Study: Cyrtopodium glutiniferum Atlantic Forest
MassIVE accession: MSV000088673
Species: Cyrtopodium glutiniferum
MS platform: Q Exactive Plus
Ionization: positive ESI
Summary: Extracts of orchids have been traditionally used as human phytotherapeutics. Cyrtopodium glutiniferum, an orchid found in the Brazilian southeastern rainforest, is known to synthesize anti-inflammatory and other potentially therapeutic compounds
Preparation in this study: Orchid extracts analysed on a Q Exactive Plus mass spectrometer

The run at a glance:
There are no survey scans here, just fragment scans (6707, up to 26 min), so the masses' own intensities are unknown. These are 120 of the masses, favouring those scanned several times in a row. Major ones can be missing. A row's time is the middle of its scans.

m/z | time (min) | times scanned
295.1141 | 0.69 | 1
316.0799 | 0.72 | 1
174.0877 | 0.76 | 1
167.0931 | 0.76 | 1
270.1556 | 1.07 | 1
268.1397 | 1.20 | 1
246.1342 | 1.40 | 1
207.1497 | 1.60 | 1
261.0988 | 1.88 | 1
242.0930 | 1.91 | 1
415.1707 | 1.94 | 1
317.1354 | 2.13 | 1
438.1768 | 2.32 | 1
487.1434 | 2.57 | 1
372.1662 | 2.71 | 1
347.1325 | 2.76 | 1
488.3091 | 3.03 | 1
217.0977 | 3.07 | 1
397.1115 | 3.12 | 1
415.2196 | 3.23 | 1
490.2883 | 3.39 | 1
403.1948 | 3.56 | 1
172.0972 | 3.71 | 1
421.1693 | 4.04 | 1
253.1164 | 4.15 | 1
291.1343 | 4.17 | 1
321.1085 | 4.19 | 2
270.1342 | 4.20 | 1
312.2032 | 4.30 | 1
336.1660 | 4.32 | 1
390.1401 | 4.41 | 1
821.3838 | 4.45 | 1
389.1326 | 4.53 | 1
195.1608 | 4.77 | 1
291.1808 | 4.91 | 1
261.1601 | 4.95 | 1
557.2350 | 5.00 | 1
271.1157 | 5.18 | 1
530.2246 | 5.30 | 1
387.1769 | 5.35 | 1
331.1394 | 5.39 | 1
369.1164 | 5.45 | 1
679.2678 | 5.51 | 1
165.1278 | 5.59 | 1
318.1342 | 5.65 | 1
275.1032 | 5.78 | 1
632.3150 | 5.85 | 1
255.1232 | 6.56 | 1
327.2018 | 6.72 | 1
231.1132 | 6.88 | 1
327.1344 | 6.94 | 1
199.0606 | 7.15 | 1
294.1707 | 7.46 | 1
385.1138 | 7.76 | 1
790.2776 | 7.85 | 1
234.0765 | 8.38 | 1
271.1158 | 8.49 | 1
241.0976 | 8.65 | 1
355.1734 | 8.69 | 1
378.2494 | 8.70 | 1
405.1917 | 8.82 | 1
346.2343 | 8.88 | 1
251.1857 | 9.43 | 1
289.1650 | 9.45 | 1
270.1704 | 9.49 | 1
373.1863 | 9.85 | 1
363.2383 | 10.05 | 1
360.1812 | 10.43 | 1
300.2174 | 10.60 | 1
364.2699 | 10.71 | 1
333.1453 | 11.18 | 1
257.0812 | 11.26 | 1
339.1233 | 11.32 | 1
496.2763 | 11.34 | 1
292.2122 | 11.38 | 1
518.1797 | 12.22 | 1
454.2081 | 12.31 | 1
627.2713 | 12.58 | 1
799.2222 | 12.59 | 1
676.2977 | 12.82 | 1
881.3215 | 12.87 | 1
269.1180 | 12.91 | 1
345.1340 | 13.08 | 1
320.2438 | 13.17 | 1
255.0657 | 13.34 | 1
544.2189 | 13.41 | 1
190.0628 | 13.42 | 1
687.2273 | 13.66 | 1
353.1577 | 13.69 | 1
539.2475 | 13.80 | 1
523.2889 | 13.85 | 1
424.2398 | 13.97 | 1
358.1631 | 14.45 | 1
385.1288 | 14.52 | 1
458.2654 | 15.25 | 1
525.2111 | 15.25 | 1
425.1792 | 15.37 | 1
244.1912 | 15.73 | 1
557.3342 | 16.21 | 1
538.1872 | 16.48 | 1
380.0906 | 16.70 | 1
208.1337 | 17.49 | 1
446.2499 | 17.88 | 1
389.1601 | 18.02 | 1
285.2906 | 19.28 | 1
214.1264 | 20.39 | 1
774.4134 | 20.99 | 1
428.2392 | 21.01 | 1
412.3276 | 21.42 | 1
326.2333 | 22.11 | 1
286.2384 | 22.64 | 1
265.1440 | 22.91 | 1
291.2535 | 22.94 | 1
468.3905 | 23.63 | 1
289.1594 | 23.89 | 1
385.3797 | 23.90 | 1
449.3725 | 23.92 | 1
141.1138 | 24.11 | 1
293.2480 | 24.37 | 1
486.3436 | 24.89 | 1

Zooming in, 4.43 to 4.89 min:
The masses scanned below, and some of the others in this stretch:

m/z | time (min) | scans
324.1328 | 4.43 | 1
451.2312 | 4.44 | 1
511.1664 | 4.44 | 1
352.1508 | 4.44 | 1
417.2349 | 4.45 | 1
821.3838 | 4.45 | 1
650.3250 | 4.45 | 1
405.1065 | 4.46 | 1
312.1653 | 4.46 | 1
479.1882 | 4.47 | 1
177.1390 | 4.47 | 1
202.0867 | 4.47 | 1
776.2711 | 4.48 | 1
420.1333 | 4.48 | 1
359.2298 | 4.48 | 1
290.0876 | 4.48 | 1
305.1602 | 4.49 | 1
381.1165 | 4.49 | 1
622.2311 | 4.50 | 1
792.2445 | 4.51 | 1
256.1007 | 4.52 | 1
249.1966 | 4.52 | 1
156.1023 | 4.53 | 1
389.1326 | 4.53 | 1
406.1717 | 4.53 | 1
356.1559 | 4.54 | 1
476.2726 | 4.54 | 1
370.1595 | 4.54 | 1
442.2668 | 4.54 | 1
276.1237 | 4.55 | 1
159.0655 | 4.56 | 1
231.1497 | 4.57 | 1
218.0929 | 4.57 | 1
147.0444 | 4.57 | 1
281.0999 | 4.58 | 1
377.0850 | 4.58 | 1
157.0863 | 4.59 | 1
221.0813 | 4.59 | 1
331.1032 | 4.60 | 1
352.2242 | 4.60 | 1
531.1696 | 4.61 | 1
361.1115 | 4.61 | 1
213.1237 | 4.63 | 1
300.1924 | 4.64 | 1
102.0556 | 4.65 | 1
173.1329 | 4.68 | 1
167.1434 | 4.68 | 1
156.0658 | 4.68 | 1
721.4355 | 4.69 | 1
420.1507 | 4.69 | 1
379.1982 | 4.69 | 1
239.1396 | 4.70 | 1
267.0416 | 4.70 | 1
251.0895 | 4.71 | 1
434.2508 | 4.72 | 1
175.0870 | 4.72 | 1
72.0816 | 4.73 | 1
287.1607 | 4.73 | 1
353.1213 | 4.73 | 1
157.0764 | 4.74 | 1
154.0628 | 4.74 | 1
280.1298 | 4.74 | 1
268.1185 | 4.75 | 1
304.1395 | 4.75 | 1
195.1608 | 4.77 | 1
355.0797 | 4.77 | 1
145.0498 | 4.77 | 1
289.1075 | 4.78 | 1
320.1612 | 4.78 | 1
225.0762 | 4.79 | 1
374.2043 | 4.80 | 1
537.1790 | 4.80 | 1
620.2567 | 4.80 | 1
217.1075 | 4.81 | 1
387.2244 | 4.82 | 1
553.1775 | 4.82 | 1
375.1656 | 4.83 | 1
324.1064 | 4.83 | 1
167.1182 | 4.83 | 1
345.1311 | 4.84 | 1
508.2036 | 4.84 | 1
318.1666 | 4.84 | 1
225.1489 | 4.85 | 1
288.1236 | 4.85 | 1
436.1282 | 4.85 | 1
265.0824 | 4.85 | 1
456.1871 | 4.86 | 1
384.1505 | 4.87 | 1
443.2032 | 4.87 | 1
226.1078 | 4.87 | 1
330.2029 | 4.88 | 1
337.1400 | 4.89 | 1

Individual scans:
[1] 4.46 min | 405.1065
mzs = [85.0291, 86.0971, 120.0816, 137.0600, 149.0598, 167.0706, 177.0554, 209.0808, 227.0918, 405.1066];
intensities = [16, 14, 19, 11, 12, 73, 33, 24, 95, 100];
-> Fragments with one fitting formula: 120.0816 C8H10N+, 86.0971 C5H12N+, 85.0291 C4H5O2+. Often a marker: 120.0816 (phenylalanine immonium); isomers are possible. No formula scored well. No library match.

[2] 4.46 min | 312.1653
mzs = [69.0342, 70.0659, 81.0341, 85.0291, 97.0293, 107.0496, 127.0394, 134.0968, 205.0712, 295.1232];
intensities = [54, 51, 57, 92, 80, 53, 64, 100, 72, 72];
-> Fragments with one fitting formula: 107.0496 C7H7O+, 97.0293 C5H5O2+, 85.0291 C4H5O2+, 81.0341 C5H5O+, 70.0659 C4H8N+, 69.0342 C4H5O+. Often a marker: 70.0659 (proline immonium); isomers are possible. Candidate ion formulas, none certain: C12H26NO8+, score 0.12. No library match.

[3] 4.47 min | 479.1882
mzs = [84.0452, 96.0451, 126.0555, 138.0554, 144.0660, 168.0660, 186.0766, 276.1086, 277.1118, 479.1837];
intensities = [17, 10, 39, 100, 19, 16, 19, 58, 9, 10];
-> Ion formula C19H31N2O12+; adduct and structure open. (p = 1.00). Likely class: Organooxygen compounds.
Annotated peaks: m/z 84.0452 C4H6NO+; m/z 96.0451 C5H6NO+; m/z 126.0555 C6H8NO2+; m/z 138.0554 C7H8NO2+; m/z 144.0660 C6H10NO3+; m/z 168.0660 C8H10NO3+; m/z 186.0766 C8H12NO4+; m/z 276.1086 C11H18NO7+

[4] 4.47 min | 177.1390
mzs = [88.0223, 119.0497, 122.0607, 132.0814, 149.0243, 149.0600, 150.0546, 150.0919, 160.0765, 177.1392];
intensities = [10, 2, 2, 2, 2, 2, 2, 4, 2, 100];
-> Best ion formula, uncertain: C11H17N2+. The call may need more than this one scan.

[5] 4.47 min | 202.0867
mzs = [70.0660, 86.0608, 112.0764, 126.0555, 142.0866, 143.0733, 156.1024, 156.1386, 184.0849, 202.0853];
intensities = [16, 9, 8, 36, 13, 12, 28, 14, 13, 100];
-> No formula scored well. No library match.

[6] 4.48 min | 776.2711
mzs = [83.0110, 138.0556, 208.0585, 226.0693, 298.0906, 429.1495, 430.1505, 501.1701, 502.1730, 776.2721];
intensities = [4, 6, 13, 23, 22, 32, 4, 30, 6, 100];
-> Best ion formula, uncertain: C30H47N3NaO19+. (p = 0.54).
Annotated peaks: m/z 83.0110 C2H4NaO2+; m/z 138.0556 C7H8NO2+; m/z 226.0693 C8H13NNaO5+; m/z 429.1495 C16H26N2NaO10+; m/z 501.1701 C15H33O18+; m/z 776.2721 C30H47N3NaO19+ (precursor)
Ranked candidates for C30H47N3O19 [M+Na]+: CC(=O)NC1C(OC2C3COC(O3)C(NC(C)=O)C2OC(C)C(=O)O)OC(CO)C(OC2OC(CO)C(O)C(OC(C)C(=O)O)C2NC(C)=O)C1O (in silico) 15%; something else 85%

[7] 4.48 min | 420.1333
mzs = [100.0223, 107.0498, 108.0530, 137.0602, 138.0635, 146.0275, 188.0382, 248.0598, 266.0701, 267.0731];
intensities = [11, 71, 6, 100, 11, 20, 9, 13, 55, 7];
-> Likely formula C17H25NO9S ([M+H]+, ion C17H26NO9S+). (p = 0.89).
Annotated peaks: m/z 100.0223 C4H6NS+; m/z 107.0498 C7H7O+; m/z 137.0602 C8H9O2+; m/z 146.0275 C5H8NO2S+; m/z 188.0382 C7H10NO3S+; m/z 248.0598 C9H14NO5S+ loss of C8H12O4; m/z 266.0701 C9H16NO6S+ loss of C8H10O3

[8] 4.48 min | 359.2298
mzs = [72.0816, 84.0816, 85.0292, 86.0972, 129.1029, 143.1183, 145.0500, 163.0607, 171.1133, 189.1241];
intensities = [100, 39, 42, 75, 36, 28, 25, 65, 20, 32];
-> Likely formula C16H30N4O5 ([M+H]+, ion C16H31N4O5+). A better scan would help confirm this. (p = 0.76).
Annotated peaks: m/z 72.0816 C4H10N+; m/z 84.0816 C5H10N+; m/z 85.0292 C4H5O2+; m/z 86.0972 C5H12N+; m/z 129.1029 C6H13N2O+; m/z 143.1183 C7H15N2O+; m/z 145.0500 C6H9O4+; m/z 163.0607 C6H11O5+ loss of C10H20N4; m/z 171.1133 C8H15N2O2+ loss of C8H16N2O3; m/z 189.1241 C8H17N2O3+ loss of C8H14N2O2

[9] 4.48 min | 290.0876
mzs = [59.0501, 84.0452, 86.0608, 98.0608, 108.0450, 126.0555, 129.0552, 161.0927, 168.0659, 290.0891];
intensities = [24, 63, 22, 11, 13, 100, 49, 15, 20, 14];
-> Best ion formula, uncertain: C11H16NO8+. (p = 0.82).
Annotated peaks: m/z 59.0501 C3H7O+; m/z 84.0452 C4H6NO+; m/z 86.0608 C4H8NO+; m/z 98.0608 C5H8NO+ loss of C6H8O7; m/z 108.0450 C6H6NO+ loss of C5H10O7; m/z 126.0555 C6H8NO2+ loss of C5H8O6; m/z 129.0552 C6H9O3+ loss of C5H7NO5; m/z 168.0659 C8H10NO3+ loss of C3H6O5; m/z 290.0891 C11H16NO8+ (precursor)
Ranked candidates for C11H17NO9 [M+H-H2O]+: CC(=O)N(C(=O)CC(=O)O)C1C(O)OC(CO)C(O)C1O 16%; CC(=O)NC1C(O)OC(COC(=O)CC(=O)O)C(O)C1O (in silico) 9%; something else 75%

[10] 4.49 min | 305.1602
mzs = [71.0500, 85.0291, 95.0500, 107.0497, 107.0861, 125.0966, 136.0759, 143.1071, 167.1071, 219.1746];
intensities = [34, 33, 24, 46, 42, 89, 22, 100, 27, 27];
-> Best ion formula, uncertain: C14H25O7+. (p = 0.65).
Annotated peaks: m/z 71.0500 C4H7O+; m/z 85.0291 C4H5O2+; m/z 95.0500 C6H7O+; m/z 107.0497 C7H7O+; m/z 107.0861 C8H11+ loss of C6H14O7; m/z 125.0966 C8H13O+ loss of C6H12O6; m/z 143.1071 C8H15O2+ loss of C6H10O5; m/z 167.1071 C10H15O2+ loss of C4H10O5

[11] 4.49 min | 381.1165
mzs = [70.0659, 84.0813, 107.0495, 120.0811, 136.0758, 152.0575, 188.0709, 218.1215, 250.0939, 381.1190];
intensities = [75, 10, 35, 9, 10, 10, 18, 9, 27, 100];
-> Fragments with one fitting formula: 120.0811 C8H10N+, 107.0495 C7H7O+, 84.0813 C5H10N+, 70.0659 C4H8N+. Often a marker: 70.0659 (proline immonium); isomers are possible. No formula scored well. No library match.

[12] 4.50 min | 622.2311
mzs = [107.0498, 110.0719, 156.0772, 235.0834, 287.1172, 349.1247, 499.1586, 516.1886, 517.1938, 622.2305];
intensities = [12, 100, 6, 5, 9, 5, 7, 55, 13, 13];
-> Fragments with one fitting formula: 156.0772 C6H10N3O2+, 110.0719 C5H8N3+, 107.0498 C7H7O+. Often a marker: 110.0719 (histidine immonium); isomers are possible. No formula scored well. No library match.

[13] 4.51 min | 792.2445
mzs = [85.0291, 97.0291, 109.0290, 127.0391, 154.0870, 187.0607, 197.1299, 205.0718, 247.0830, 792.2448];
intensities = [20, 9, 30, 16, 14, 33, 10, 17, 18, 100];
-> Best ion formula, uncertain: C30H47KN3O19+. Another ion of the same compound would help confirm this. (p = 0.79).
Annotated peaks: m/z 85.0291 C4H5O2+; m/z 97.0291 C5H5O2+; m/z 109.0290 C6H5O2+; m/z 127.0391 C6H7O3+; m/z 154.0870 C8H12NO2+; m/z 187.0607 C8H11O5+; m/z 197.1299 C10H17N2O2+; m/z 205.0718 C8H13O6+; m/z 247.0830 C10H15O7+; m/z 792.2448 C30H47KN3O19+ (precursor)

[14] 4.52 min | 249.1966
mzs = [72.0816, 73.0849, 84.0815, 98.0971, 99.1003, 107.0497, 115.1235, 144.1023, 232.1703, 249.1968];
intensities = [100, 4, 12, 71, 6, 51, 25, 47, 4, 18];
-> Likely formula C15H24N2O ([M+H]+, ion C15H25N2O+). (p = 0.74).
Annotated peaks: m/z 72.0816 C4H10N+ loss of C11H15NO; m/z 84.0815 C5H10N+ loss of C10H15NO; m/z 98.0971 C6H12N+ loss of C9H13NO; m/z 107.0497 C7H7O+ loss of C8H18N2; m/z 115.1235 C6H15N2+ loss of C9H10O; m/z 249.1968 C15H25N2O+ (precursor)

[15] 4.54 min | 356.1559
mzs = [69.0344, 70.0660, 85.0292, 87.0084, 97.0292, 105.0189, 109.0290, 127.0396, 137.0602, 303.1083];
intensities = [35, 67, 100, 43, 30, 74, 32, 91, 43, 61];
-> Ion formula C13H26NO10+; adduct and structure open. Possibly formed in the source. (p = 1.00).
Annotated peaks: m/z 69.0344 C4H5O+; m/z 85.0292 C4H5O2+; m/z 87.0084 C3H3O3+; m/z 97.0292 C5H5O2+; m/z 105.0189 C3H5O4+; m/z 109.0290 C6H5O2+; m/z 127.0396 C6H7O3+; m/z 137.0602 C8H9O2+; m/z 303.1083 C13H19O8+ loss of 2 H2O + NH3

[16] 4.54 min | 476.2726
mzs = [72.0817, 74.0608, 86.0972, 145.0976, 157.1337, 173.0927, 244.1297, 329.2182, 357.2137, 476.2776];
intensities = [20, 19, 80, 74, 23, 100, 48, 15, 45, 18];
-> Likely formula C20H37N5O8 ([M+H]+, ion C20H38N5O8+). (p = 0.94).
Annotated peaks: m/z 72.0817 C4H10N+; m/z 74.0608 C3H8NO+; m/z 86.0972 C5H12N+; m/z 145.0976 C6H13N2O2+; m/z 157.1337 C8H17N2O+; m/z 173.0927 C7H13N2O3+; m/z 244.1297 C10H18N3O4+; m/z 476.2776 C20H38N5O8+ (precursor)

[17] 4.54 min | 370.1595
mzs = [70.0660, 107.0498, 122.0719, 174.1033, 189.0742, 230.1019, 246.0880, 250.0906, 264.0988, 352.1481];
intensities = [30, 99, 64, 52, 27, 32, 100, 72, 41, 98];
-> Fragments with one fitting formula: 174.1033 C10H12N3+, 122.0719 C6H8N3+, 107.0498 C7H7O+, 70.0660 C4H8N+. Often a marker: 70.0660 (proline immonium); isomers are possible. No formula scored well. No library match.

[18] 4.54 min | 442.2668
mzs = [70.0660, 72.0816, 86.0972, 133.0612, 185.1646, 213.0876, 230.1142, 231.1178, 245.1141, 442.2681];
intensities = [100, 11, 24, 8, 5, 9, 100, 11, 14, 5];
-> Likely formula C20H35N5O6 ([M+H]+, ion C20H36N5O6+). (p = 0.99).
Annotated peaks: m/z 70.0660 C4H8N+; m/z 72.0816 C4H10N+; m/z 86.0972 C5H12N+; m/z 133.0612 C4H9N2O3+; m/z 213.0876 C9H13N2O4+; m/z 230.1142 C9H16N3O4+; m/z 245.1141 C10H17N2O5+ loss of C10H19N3O; m/z 442.2681 C20H36N5O6+ (precursor)
Ranked candidates for C20H35N5O6 [M+H]+: CC(C)CC(N)C(=O)NC(C(=O)N1CCCC1C(=O)NC(CC(N)=O)C(=O)O)C(C)C (in silico) 7%; CCC(C)C(N)C(=O)NC(C(=O)N1CCCC1C(=O)NC(CC(N)=O)C(=O)O)C(C)C (in silico) 4%; something else 89%

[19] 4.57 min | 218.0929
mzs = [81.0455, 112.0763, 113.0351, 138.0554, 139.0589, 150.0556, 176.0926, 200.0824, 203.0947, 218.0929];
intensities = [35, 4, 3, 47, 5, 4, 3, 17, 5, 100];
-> Likely formula C11H11N3O2 ([M+H]+, ion C11H12N3O2+). (p = 0.99).
Annotated peaks: m/z 81.0455 C4H5N2+ loss of C7H7NO2; m/z 113.0351 C4H5N2O2+ loss of C7H7N; m/z 138.0554 C7H8NO2+ loss of C4H4N2; m/z 150.0556 C8H8NO2+ loss of C3H4N2; m/z 200.0824 C11H10N3O+ loss of H2O; m/z 218.0929 C11H12N3O2+ (precursor)

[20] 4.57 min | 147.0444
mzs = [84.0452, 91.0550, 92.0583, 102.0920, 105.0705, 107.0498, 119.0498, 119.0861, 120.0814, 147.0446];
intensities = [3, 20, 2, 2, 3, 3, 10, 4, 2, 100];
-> Ion formula C9H7O2+; adduct and structure open. (p = 1.00).
Annotated peaks: m/z 91.0550 C7H7+ loss of C2O2; m/z 119.0498 C8H7O+ loss of CO; m/z 147.0446 C9H7O2+ (precursor)

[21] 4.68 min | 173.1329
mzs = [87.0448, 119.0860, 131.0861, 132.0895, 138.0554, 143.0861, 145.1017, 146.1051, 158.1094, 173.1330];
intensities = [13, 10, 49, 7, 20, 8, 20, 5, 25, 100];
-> Precursor loses C2H4 to 145.1017, C3H6 to 131.0861. Fragments with one fitting formula: 145.1017 C11H13+, 143.0861 C11H11+, 131.0861 C10H11+, 119.0860 C9H11+. No formula scored well. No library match.

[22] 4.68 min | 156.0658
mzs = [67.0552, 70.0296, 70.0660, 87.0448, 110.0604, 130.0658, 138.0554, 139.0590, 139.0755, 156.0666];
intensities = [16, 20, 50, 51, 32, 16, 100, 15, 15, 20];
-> Likely formula C7H9NO3 ([M+H]+, ion C7H10NO3+). (p = 0.91).
Annotated peaks: m/z 67.0552 C5H7+ loss of C2H3NO3; m/z 70.0296 C3H4NO+ loss of C4H6O2; m/z 70.0660 C4H8N+ loss of C3H2O3; m/z 87.0448 C4H7O2+ loss of C3H3NO; m/z 110.0604 C6H8NO+ loss of CH2O2; m/z 138.0554 C7H8NO2+ loss of H2O; m/z 156.0666 C7H10NO3+ (precursor)

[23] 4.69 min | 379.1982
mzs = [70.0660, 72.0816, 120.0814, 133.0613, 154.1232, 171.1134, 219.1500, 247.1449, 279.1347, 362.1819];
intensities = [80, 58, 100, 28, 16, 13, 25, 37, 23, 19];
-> Likely formula C18H26N4O5 ([M+H]+, ion C18H27N4O5+). (p = 1.00). Likely class: Polypeptides.
Annotated peaks: m/z 70.0660 C4H8N+; m/z 72.0816 C4H10N+; m/z 120.0814 C8H10N+; m/z 133.0613 C4H9N2O3+; m/z 154.1232 C9H16NO+; m/z 171.1134 C8H15N2O2+; m/z 219.1500 C13H19N2O+ loss of C5H8N2O4; m/z 247.1449 C14H19N2O2+ loss of C4H8N2O3; m/z 279.1347 C14H19N2O4+ loss of C4H8N2O
Ranked candidates for C18H26N4O5 [M+H]+: Val-Phe-Asn, CC(C)C(N)C(=O)NC(Cc1ccccc1)C(=O)NC(CC(N)=O)C(=O)O 46%; something else 54%

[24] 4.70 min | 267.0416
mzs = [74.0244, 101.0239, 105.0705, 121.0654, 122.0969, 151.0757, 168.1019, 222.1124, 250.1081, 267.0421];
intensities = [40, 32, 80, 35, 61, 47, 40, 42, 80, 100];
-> Likely formula C9H12N2O4S ([M+Na]+, ion C9H12N2NaO4S+). (p = 0.90). Likely class: Carboxylic acids and derivatives. Another ion of the same compound would help confirm this.
Annotated peaks: m/z 74.0244 C2H4NO2+ loss of C7H8NNaO2S; m/z 101.0239 C4H5O3+ loss of C5H7N2NaOS; m/z 105.0705 C8H9+ loss of CH3N2NaO4S; m/z 121.0654 C8H9O+ loss of CH3N2NaO3S; m/z 122.0969 C8H12N+ loss of CNNaO4S; m/z 267.0421 C9H12N2NaO4S+ (precursor)

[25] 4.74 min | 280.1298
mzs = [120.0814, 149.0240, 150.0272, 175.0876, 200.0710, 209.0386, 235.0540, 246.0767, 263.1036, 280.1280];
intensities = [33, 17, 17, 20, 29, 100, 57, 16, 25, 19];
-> Best ion formula, uncertain: C13H18N3O4+. Much of the strong signal is not assigned to this ion.

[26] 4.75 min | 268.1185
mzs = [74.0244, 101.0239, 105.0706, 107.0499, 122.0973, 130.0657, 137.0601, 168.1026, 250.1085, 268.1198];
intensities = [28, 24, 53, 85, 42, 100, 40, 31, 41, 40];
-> Likely formula C13H17NO5 ([M+H]+, ion C13H18NO5+). (p = 0.94).
Annotated peaks: m/z 74.0244 C2H4NO2+ loss of C11H14O3; m/z 101.0239 C4H5O3+ loss of C9H13NO2; m/z 105.0706 C8H9+ loss of C5H9NO5; m/z 107.0499 C7H7O+ loss of C6H11NO4; m/z 122.0973 C8H12N+ loss of C5H6O5; m/z 130.0657 C9H8N+ loss of C4H10O5; m/z 137.0601 C8H9O2+ loss of C5H9NO3; m/z 168.1026 C9H14NO2+ loss of C4H4O3; m/z 250.1085 C13H16NO4+ loss of H2O; m/z 268.1198 C13H18NO5+ (precursor)

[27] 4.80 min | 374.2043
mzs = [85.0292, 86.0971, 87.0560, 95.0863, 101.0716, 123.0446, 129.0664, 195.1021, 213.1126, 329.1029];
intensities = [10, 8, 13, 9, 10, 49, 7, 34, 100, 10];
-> Fragments with one fitting formula: 129.0664 C5H9N2O2+, 123.0446 C7H7O2+, 101.0716 C4H9N2O+, 95.0863 C7H11+, 87.0560 C3H7N2O+, 86.0971 C5H12N+, 85.0292 C4H5O2+. No formula scored well. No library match.

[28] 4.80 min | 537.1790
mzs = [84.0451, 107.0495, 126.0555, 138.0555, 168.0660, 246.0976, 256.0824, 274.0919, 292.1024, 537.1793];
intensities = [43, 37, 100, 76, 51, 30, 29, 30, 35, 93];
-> Fragments with one fitting formula: 168.0660 C8H10NO3+, 138.0555 C7H8NO2+, 126.0555 C6H8NO2+, 107.0495 C7H7O+, 84.0451 C4H6NO+. Often a marker: 84.0451 (glutamate or glutamine fragment); isomers are possible. No formula scored well. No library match.

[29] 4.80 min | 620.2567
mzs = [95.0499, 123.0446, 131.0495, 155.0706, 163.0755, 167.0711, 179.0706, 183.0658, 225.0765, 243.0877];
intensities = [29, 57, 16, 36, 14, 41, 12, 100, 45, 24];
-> Likely formula C27H38O15 ([M+NH4]+, ion C27H42NO15+). (p = 0.99).
Annotated peaks: m/z 95.0499 C6H7O+; m/z 123.0446 C7H7O2+; m/z 131.0495 C9H7O+; m/z 155.0706 C8H11O3+; m/z 163.0755 C10H11O2+; m/z 167.0711 C9H11O3+; m/z 179.0706 C10H11O3+; m/z 183.0658 C9H11O4+; m/z 225.0765 C11H13O5+; m/z 243.0877 C11H15O6+
Ranked candidates for C27H38O15 [M+NH4]+: COc1cc(C(O)C(CO)Oc2c(OC)cc(C(O)C(O)CO)cc2OC)ccc1OC1OC(CO)C(O)C(O)C1O (in silico) 9%; COc1cc(C(OC2OC(CO)C(O)C(O)C2O)C(CO)Oc2c(OC)cc(C(O)C(O)CO)cc2OC)ccc1O (in silico) 5%; something else 86%

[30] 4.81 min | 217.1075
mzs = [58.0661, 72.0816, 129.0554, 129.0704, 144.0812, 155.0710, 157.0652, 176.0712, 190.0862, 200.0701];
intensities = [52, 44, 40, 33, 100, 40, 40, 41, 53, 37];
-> Fragments with one fitting formula: 155.0710 C8H11O3+, 144.0812 C10H10N+, 129.0554 C6H9O3+, 72.0816 C4H10N+. No formula scored well. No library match.

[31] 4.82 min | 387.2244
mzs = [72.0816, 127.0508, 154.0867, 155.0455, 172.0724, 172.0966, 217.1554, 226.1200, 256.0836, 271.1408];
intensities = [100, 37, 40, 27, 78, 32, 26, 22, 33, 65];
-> Likely formula C17H30N4O6 ([M+H]+, ion C17H31N4O6+). (p = 0.81).
Annotated peaks: m/z 72.0816 C4H10N+; m/z 127.0508 C5H7N2O2+; m/z 154.0867 C8H12NO2+; m/z 155.0455 C6H7N2O3+; m/z 172.0724 C6H10N3O3+; m/z 217.1554 C10H21N2O3+ loss of C7H10N2O3; m/z 226.1200 C10H16N3O3+ loss of C7H15NO3; m/z 256.0836 C11H14NO6+ loss of C6H17N3; m/z 271.1408 C11H19N4O4+ loss of C6H12O2

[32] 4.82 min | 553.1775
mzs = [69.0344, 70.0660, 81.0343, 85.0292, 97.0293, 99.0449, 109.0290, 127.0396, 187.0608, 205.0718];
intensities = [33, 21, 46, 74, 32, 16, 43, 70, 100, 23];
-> Fragments with one fitting formula: 127.0396 C6H7O3+, 109.0290 C6H5O2+, 99.0449 C5H7O2+, 97.0293 C5H5O2+, 85.0292 C4H5O2+, 81.0343 C5H5O+, 70.0660 C4H8N+. Often a marker: 70.0660 (proline immonium); isomers are possible. No formula scored well. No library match.

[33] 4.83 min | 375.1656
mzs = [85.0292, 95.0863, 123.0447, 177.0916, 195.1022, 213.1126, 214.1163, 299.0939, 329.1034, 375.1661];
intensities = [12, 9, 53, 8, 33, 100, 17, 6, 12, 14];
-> Likely formula C17H26O9 ([M+H]+, ion C17H27O9+). (p = 0.96).
Annotated peaks: m/z 85.0292 C4H5O2+; m/z 95.0863 C7H11+; m/z 123.0447 C7H7O2+; m/z 177.0916 C11H13O2+ loss of C6H14O7; m/z 195.1022 C11H15O3+ loss of C6H12O6; m/z 213.1126 C11H17O4+ loss of C6H10O5; m/z 375.1661 C17H27O9+ (precursor)

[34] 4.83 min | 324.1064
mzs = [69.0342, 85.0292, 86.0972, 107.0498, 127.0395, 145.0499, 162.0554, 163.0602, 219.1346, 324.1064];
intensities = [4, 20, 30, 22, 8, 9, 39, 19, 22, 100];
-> Likely formula C13H19NO7 ([M+Na]+, ion C13H19NNaO7+). Another ion of the same compound would help confirm this. (p = 0.80).
Annotated peaks: m/z 69.0342 C4H5O+; m/z 85.0292 C4H5O2+; m/z 86.0972 C5H12N+; m/z 107.0498 C7H7O+; m/z 127.0395 C6H7O3+ loss of C7H12NNaO4; m/z 145.0499 C6H9O4+ loss of C7H10NNaO3; m/z 162.0554 C9H8NO2+; m/z 324.1064 C13H19NNaO7+ (precursor)

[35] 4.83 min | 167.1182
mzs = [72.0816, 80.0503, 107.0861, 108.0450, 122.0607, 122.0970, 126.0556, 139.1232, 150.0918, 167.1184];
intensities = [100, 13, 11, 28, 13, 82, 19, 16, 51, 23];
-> Likely formula C9H14N2O ([M+H]+, ion C9H15N2O+). (p = 0.78).
Annotated peaks: m/z 72.0816 C4H10N+ loss of C5H5NO; m/z 80.0503 C5H6N+ loss of C4H9NO; m/z 107.0861 C8H11+ loss of CH4N2O; m/z 108.0450 C6H6NO+ loss of C3H9N; m/z 122.0607 C7H8NO+ loss of C2H7N; m/z 122.0970 C8H12N+ loss of CH3NO; m/z 139.1232 C8H15N2+ loss of CO; m/z 150.0918 C9H12NO+ loss of NH3; m/z 167.1184 C9H15N2O+ (precursor)

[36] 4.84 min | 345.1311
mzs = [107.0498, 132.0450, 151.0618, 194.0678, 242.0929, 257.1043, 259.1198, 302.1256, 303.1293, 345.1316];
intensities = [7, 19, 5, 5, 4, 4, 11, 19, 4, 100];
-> Precursor loses HNCO to 302.1256. Fragments with one fitting formula: 107.0498 C7H7O+. Candidate ion formulas, none certain: C15H25N2O3S2+, score 0.15. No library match.

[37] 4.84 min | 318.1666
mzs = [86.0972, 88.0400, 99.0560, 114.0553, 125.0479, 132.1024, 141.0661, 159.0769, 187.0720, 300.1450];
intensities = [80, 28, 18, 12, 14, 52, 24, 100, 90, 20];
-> Likely formula C13H23N3O6 ([M+H]+, ion C13H24N3O6+). (p = 0.96). Likely class: Polypeptides.
Annotated peaks: m/z 86.0972 C5H12N+; m/z 88.0400 C3H6NO2+; m/z 99.0560 C4H7N2O+; m/z 114.0553 C5H8NO2+; m/z 125.0479 C6H7NO2+•; m/z 132.1024 C6H14NO2+ loss of C7H10N2O4; m/z 141.0661 C6H9N2O2+ loss of C7H15NO4; m/z 159.0769 C6H11N2O3+ loss of C7H13NO3; m/z 187.0720 C7H11N2O4+ loss of C6H13NO2
Ranked candidates for C13H23N3O6 [M+H]+: Asp-Ala-Leu, CC(C)CC(NC(=O)C(C)NC(=O)C(N)CC(=O)O)C(=O)O 18%; Asp-Ala-Ile, CCC(C)C(NC(=O)C(C)NC(=O)C(N)CC(=O)O)C(=O)O 11%; something else 71%

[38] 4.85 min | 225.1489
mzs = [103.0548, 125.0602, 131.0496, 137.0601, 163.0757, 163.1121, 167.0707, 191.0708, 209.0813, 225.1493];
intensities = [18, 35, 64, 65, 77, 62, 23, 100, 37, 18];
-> Likely formula C13H20O3 ([M+H]+, ion C13H21O3+). (p = 0.93).
Annotated peaks: m/z 103.0548 C8H7+; m/z 125.0602 C7H9O2+ loss of C6H12O; m/z 137.0601 C8H9O2+ loss of C5H12O; m/z 163.0757 C10H11O2+; m/z 163.1121 C11H15O+ loss of C2H6O2; m/z 167.0707 C9H11O3+ loss of C4H10; m/z 225.1493 C13H21O3+ (precursor)

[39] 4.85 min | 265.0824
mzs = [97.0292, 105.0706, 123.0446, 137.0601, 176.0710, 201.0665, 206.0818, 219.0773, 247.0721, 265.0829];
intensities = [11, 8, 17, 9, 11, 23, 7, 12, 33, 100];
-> Ion formula C12H13N2O5+; adduct and structure open. (p = 0.99).
Annotated peaks: m/z 97.0292 C5H5O2+ loss of C7H8N2O3; m/z 105.0706 C8H9+ loss of C4H4N2O5; m/z 123.0446 C7H7O2+ loss of C5H6N2O3; m/z 137.0601 C8H9O2+ loss of C4H4N2O3; m/z 176.0710 C10H10NO2+ loss of C2H3NO3; m/z 201.0665 C11H9N2O2+ loss of CH2O2 + H2O; m/z 206.0818 C11H12NO3+ loss of CHNO2; m/z 219.0773 C11H11N2O3+ loss of CH2O2; m/z 247.0721 C12H11N2O4+ loss of H2O; m/z 265.0829 C12H13N2O5+ (precursor)

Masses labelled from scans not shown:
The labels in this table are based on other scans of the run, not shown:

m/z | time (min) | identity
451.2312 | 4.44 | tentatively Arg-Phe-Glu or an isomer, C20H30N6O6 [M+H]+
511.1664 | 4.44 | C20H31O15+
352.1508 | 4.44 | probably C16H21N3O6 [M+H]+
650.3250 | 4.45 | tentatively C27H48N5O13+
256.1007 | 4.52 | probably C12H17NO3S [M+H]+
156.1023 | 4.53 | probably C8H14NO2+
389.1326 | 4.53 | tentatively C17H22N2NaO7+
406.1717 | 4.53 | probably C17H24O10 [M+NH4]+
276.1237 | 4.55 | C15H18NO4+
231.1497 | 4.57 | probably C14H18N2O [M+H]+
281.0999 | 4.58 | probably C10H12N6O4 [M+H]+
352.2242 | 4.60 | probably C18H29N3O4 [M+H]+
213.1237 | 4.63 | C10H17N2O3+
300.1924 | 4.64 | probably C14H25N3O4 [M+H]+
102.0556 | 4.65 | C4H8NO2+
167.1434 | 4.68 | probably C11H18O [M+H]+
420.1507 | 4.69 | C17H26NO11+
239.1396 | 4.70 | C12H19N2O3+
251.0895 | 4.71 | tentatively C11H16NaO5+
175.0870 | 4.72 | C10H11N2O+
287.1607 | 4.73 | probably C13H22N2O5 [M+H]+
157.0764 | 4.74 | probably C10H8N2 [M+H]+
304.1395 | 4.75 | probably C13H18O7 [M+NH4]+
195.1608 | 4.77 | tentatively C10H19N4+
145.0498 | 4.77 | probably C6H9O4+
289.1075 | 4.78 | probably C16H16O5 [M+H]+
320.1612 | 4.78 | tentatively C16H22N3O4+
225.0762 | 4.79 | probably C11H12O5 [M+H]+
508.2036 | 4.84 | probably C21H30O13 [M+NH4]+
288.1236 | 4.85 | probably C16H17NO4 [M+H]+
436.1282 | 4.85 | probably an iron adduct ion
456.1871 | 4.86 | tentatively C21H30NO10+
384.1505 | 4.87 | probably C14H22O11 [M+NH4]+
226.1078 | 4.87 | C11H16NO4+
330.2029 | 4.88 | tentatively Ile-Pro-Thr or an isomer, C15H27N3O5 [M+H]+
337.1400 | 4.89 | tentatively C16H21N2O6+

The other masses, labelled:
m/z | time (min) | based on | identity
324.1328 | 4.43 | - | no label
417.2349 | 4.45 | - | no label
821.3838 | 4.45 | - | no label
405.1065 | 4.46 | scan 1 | no label
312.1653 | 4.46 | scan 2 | no label
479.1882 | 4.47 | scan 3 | C19H31N2O12+
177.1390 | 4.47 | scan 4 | tentatively C11H17N2+
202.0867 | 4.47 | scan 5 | no label
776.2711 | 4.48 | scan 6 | tentatively C30H47N3NaO19+
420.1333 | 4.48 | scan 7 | probably C17H25NO9S [M+H]+
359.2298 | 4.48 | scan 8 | probably C16H30N4O5 [M+H]+
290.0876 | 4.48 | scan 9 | tentatively C11H16NO8+
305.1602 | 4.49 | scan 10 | tentatively C14H25O7+
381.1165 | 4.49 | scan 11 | no label
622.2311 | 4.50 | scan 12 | no label
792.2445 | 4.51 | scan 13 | tentatively C30H47KN3O19+
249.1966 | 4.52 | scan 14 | probably C15H24N2O [M+H]+
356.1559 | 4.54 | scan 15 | C13H26NO10+
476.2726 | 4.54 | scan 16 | probably C20H37N5O8 [M+H]+
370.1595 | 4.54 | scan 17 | no label
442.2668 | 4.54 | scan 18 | probably C20H35N5O6 [M+H]+
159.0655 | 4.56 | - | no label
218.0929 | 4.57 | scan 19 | probably C11H11N3O2 [M+H]+
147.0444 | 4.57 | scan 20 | C9H7O2+
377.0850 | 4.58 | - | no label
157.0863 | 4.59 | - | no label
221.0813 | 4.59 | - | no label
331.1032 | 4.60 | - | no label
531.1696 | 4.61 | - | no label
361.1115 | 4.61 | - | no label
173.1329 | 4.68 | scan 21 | no label
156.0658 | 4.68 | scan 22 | probably C7H9NO3 [M+H]+
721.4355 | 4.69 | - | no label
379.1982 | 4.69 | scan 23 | probably C18H26N4O5 [M+H]+
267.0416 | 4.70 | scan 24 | probably C9H12N2O4S [M+Na]+
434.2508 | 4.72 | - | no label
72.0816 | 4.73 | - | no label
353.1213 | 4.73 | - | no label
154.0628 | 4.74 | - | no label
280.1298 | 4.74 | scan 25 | tentatively C13H18N3O4+ (the spectrum may be mixed)
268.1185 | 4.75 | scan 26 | probably C13H17NO5 [M+H]+
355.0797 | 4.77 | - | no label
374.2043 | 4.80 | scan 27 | no label
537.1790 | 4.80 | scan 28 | no label
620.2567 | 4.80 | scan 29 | probably C27H38O15 [M+NH4]+
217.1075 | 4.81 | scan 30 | no label
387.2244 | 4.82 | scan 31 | probably C17H30N4O6 [M+H]+
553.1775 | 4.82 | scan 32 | no label
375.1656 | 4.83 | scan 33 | probably C17H26O9 [M+H]+
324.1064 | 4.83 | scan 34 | probably C13H19NO7 [M+Na]+
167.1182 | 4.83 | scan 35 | probably C9H14N2O [M+H]+
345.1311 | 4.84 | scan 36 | no label
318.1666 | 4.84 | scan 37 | probably C13H23N3O6 [M+H]+
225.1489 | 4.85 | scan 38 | probably C13H20O3 [M+H]+
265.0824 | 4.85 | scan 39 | C12H13N2O5+
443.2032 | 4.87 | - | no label